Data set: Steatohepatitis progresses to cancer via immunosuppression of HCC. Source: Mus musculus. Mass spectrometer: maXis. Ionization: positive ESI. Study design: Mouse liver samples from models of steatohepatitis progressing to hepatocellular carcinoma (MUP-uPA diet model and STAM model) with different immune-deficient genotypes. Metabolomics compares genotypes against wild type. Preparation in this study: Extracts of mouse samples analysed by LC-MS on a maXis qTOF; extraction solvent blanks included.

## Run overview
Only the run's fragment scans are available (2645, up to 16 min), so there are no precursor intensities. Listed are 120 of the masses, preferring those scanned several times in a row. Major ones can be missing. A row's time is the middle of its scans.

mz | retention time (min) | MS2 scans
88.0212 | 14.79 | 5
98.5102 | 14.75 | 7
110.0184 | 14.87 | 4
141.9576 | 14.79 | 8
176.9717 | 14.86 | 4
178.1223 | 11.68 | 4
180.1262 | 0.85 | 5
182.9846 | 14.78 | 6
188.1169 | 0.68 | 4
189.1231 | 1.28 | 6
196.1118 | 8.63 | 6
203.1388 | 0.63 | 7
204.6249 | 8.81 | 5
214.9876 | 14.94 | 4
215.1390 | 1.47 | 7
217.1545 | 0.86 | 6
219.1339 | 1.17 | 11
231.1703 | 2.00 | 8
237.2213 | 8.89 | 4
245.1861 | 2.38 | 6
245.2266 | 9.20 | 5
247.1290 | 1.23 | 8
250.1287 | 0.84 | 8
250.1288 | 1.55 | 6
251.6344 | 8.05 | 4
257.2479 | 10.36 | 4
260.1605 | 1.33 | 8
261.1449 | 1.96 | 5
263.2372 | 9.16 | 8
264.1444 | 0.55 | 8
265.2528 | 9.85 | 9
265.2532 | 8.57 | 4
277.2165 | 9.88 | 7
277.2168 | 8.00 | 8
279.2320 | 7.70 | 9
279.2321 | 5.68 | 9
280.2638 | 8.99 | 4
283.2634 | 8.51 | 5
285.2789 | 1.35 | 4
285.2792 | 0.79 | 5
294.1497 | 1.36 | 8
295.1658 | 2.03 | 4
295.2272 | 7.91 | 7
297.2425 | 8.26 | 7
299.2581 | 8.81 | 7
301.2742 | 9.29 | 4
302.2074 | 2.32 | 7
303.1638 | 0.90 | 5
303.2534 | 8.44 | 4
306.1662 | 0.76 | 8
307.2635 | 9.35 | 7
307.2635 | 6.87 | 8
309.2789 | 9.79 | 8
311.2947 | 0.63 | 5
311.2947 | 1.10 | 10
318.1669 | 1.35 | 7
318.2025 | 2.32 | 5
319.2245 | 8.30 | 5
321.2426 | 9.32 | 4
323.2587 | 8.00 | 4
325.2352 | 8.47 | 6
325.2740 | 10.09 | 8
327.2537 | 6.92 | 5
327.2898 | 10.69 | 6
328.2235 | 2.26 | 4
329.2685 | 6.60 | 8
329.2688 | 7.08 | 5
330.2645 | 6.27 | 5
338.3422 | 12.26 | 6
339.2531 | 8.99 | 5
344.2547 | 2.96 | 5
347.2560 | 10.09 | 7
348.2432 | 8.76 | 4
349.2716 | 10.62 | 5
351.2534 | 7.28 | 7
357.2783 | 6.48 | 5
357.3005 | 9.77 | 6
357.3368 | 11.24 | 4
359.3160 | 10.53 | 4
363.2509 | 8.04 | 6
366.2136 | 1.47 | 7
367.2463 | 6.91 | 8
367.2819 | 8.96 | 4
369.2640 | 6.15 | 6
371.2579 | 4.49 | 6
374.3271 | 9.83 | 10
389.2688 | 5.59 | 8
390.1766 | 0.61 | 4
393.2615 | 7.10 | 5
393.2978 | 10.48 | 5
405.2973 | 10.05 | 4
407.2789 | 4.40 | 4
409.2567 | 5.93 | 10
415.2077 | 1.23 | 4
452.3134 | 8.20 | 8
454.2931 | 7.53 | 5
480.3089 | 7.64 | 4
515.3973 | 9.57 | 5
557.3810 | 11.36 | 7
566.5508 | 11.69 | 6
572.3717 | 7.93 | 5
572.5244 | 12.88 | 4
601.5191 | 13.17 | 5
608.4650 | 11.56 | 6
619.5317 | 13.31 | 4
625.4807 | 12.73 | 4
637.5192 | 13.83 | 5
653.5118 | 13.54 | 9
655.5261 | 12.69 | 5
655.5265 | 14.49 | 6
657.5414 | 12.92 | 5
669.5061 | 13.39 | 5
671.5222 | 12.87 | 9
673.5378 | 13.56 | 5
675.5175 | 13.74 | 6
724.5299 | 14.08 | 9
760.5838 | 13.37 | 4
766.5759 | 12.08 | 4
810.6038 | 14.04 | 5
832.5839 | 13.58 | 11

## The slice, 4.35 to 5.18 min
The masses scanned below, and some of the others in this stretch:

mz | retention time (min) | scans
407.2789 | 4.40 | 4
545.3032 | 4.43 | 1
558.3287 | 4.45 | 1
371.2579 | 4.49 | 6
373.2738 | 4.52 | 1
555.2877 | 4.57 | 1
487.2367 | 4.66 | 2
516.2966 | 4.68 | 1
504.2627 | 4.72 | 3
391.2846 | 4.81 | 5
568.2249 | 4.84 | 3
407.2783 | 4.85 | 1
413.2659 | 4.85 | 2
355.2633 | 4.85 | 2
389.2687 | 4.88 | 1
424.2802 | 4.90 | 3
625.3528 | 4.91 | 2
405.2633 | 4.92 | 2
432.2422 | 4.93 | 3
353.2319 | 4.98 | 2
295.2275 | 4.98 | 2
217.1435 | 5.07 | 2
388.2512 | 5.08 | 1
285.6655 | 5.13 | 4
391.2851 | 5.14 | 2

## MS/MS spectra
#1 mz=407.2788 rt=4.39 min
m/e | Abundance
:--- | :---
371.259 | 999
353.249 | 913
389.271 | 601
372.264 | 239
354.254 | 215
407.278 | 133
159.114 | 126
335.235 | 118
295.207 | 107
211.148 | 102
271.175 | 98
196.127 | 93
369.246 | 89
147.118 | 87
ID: Ion formula C24H39O5+; adduct and structure open. This scan alone may not settle the call.

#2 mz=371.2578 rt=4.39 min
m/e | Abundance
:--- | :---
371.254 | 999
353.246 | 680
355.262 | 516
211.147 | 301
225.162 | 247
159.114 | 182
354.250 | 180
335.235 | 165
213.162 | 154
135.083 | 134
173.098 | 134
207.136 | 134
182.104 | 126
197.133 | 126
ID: Losses from the precursor: H2O to 353.246, 2 H2O to 335.235.

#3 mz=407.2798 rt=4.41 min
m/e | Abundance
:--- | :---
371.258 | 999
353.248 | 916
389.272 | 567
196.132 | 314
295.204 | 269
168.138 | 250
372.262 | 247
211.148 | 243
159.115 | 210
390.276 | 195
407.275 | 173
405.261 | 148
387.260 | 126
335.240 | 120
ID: Ion formula C24H39O5+; adduct and structure open. This scan alone may not settle the call.

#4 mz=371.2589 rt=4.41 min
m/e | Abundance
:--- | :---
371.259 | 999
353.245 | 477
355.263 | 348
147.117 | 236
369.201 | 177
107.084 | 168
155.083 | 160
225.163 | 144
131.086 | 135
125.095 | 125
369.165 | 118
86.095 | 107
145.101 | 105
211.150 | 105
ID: Low-mass fragments fit 147.117 C11H15+, 145.101 C11H13+, 107.084 C8H11+, 86.095 C5H12N+. Possible markers: 86.095 (leucine or isoleucine immonium).

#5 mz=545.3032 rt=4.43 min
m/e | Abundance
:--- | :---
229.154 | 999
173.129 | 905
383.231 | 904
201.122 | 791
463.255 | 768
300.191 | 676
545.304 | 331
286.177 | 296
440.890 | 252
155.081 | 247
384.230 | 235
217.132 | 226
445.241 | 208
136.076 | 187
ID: Low-mass fragments fit 136.076 C8H10NO+. Possible markers: 136.076 (tyrosine immonium).

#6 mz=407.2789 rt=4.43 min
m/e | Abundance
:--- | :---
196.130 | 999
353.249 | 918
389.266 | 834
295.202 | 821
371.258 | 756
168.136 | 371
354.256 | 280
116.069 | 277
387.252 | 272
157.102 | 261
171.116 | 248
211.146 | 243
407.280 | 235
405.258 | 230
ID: Losses from the precursor: H2O to 389.266, 2 H2O to 371.258. Low-mass fragments fit 171.116 C13H15+.

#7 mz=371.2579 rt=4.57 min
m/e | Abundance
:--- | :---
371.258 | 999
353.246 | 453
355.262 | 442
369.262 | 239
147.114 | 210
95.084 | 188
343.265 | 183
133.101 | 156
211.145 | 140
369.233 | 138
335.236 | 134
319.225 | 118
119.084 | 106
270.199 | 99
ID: Ion formula C24H35O3+; adduct and structure open.

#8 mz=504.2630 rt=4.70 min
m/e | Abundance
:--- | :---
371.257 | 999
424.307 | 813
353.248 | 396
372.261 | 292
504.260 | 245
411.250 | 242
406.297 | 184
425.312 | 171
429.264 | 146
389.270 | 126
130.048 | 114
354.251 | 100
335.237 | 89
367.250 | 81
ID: Ion formula probably C24H42NO8S+. This scan alone may not settle the call.

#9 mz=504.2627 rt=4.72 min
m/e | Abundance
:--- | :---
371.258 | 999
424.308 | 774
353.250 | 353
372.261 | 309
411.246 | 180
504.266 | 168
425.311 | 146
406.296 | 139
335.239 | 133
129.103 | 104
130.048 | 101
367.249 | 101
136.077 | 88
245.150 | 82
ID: Ion formula probably C24H42NO8S+. This scan alone may not settle the call.
Peaks:
335.239 C21H35OS+
367.249 C18H39O5S+
371.258 C21H39O3S+
406.296 C24H40NO4+ loss of H2O4S
504.266 C24H42NO8S+ (precursor)

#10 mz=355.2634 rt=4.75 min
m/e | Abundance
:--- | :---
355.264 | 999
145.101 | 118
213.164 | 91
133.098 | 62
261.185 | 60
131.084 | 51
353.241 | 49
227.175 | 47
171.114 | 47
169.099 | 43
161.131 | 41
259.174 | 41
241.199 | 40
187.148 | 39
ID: Low-mass fragments fit 145.101 C11H13+.

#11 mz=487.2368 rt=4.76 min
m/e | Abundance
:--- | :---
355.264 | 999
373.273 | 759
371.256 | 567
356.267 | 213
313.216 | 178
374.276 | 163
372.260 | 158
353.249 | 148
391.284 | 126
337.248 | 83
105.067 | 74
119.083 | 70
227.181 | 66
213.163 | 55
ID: Ion formula probably C24H39O8S+.

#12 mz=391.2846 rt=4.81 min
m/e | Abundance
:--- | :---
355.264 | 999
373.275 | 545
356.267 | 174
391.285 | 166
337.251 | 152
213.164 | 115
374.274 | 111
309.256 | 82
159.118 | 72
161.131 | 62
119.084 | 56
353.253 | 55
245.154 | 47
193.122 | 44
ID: Ion formula C24H39O4+; adduct and structure open. This scan alone may not settle the call.

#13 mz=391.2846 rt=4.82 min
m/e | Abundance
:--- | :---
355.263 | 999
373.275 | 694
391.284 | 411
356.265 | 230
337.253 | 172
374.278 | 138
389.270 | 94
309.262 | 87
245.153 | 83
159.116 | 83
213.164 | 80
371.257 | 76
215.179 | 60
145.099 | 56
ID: [M+H]+ of C24H38O4; probably 12-Ketolithocholic acid, CC(CCC(=O)O)C1CCC2C3CCC4CC(O)CCC4(C)C3CC(=O)C12C or a near isomer. Class: Steroids and steroid derivatives.
Candidates for C24H38O4 [M+H]+, with the chance of each:
12-Ketolithocholic acid, CC(CCC(=O)O)C1CCC2C3CCC4CC(O)CCC4(C)C3CC(=O)C12C: 29%
CC(CCC(=O)O)C1CCC2C3CCC4CCCCC4(C)C3C(=O)C(O)C12C: 7%
3beta-Hydroxy-11-oxo-5beta-cholan-24-oic Acid, CC(CCC(=O)O)C1CCC2C3CCC4CC(O)CCC4(C)C3C(=O)CC12C: 4%
3a,7k-chenodeoxy-cholic-acid, CC(CCC(=O)O)C1CCC2C3C(=O)CC4CC(O)CCC4(C)C3CCC12C: 4%
7beta-Hydroxy-12-oxo-5beta-cholan-24-oic Acid, CC(CCC(=O)O)C1CCC2C3C(O)CC4CCCCC4(C)C3CC(=O)C12C: 4%
not listed: 52%
Peaks:
159.116 C12H15+
215.179 C16H23+
245.153 C16H21O2+
337.253 C24H33O+ loss of 3 H2O
355.263 C24H35O2+ loss of 2 H2O
391.284 C24H39O4+ (precursor)

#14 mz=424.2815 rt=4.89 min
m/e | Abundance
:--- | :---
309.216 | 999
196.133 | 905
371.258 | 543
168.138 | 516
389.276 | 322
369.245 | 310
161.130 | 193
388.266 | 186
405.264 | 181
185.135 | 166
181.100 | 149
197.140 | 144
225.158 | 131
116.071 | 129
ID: Ion formula probably C22H38N3O5+.
Peaks:
168.138 C10H18NO+
181.100 C14H13+
196.133 C11H18NO2+
225.158 C12H21N2O2+
309.216 C17H29N2O3+

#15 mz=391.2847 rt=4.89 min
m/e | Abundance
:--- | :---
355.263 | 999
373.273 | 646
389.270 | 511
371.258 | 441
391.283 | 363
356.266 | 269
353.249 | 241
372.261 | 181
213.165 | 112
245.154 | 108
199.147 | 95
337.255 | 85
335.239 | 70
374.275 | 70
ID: Ion formula C24H39O4+; adduct and structure open. This scan alone may not settle the call.

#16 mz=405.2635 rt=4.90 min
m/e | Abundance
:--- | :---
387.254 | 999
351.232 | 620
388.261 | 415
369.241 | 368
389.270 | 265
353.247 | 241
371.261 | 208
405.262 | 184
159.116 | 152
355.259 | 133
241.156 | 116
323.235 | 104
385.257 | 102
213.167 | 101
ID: Likely formula C24H36O5 ([M+H]+, ion C24H37O5+).

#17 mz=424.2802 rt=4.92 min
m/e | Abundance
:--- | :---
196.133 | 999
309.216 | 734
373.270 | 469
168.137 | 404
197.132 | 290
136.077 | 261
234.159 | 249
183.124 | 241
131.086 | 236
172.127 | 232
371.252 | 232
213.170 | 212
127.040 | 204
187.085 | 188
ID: Likely formula C22H37N3O5 ([M+H]+, ion C22H38N3O5+). This scan alone may not settle the call.
Peaks:
127.040 C9H5N+•
168.137 C10H18NO+
196.133 C11H18NO2+
197.132 C15H17+
234.159 C13H20N3O+
309.216 C17H29N2O3+
371.252 C19H35N2O5+ loss of C3H3N

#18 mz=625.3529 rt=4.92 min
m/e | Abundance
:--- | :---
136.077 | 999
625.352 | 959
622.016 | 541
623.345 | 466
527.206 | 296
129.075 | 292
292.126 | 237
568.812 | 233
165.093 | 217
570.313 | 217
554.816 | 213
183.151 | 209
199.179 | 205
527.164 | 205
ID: No annotation.

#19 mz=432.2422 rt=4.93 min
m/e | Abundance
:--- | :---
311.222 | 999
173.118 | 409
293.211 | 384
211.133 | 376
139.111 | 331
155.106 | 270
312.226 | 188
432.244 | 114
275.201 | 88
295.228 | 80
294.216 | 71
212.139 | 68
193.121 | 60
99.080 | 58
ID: Low-mass fragments fit 155.106 C9H15O2+, 99.080 C6H11O+.

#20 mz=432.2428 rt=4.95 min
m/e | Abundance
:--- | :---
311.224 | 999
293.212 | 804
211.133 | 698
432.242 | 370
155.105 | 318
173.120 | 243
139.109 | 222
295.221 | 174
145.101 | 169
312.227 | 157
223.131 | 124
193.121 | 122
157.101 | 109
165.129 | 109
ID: Low-mass fragments fit 157.101 C12H13+, 145.101 C11H13+.

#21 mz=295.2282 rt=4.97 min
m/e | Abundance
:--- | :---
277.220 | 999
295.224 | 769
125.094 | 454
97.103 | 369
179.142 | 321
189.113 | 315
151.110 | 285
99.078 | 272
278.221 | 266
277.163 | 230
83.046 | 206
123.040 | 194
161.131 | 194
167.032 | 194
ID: Ion formula C18H31O3+; adduct and structure open. This scan alone may not settle the call. Some main peaks are unassigned, so the spectrum may be mixed.

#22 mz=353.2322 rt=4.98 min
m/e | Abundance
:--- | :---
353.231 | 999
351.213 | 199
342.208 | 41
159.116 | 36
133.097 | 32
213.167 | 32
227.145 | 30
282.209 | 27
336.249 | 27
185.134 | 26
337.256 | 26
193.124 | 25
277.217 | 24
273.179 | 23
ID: Ion formula probably C20H33O5+.

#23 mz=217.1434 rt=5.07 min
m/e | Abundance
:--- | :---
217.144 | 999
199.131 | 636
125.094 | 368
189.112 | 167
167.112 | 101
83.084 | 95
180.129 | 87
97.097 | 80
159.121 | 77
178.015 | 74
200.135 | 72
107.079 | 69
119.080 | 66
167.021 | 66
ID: Losses from the precursor: H2O to 199.131, C2H4 to 189.112.

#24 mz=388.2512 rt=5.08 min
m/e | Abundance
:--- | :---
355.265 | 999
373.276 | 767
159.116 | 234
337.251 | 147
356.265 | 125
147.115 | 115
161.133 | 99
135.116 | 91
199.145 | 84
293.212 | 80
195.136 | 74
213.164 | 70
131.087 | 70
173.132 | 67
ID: Low-mass fragments fit 173.132 C13H17+, 159.116 C12H15+, 135.116 C10H15+.

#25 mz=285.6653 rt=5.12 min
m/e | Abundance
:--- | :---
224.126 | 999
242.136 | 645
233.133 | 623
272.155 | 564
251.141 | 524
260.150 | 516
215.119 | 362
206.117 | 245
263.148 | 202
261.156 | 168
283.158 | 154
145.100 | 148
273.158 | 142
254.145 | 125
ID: Not annotated.

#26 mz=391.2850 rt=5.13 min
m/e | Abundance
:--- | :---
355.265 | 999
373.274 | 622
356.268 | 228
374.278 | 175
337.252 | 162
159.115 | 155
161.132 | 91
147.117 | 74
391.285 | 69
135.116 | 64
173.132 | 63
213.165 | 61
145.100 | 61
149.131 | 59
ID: Ion formula C24H39O4+; adduct and structure open.

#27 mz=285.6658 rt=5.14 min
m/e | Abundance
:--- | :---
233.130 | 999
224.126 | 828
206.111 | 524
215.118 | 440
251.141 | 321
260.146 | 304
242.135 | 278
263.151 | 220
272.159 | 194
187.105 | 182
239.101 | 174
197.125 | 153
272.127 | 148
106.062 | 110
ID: Not annotated.

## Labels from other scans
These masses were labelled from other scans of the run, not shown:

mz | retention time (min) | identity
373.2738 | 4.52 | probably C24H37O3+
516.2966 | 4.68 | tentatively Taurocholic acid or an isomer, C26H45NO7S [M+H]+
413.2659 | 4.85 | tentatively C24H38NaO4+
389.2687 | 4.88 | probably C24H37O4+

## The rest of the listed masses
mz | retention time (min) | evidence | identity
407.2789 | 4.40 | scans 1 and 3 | probably C24H39O5+
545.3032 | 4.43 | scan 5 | no label
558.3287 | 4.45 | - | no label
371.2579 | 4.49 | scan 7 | probably C24H35O3+
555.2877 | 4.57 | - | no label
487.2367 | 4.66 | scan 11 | tentatively C24H39O8S+
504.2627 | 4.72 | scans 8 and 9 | tentatively C24H42NO8S+
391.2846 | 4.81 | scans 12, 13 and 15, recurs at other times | likely 12-Ketolithocholic acid or an isomer, C24H38O4 [M+H]+ (perhaps background, or a peak's tail)
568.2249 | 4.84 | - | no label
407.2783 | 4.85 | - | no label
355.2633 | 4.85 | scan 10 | no label
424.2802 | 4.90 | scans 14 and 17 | probably C22H37N3O5 [M+H]+
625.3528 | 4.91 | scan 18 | no label
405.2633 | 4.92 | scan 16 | probably C24H36O5 [M+H]+
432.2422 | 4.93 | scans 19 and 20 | no label
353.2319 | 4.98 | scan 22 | tentatively C20H33O5+
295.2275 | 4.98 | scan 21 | probably C18H31O3+ (the spectrum may be mixed)
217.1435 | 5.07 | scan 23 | no label
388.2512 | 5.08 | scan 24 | no label
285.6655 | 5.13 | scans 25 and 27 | no label
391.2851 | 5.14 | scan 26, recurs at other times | probably C24H39O4+ (perhaps background, or a peak's tail)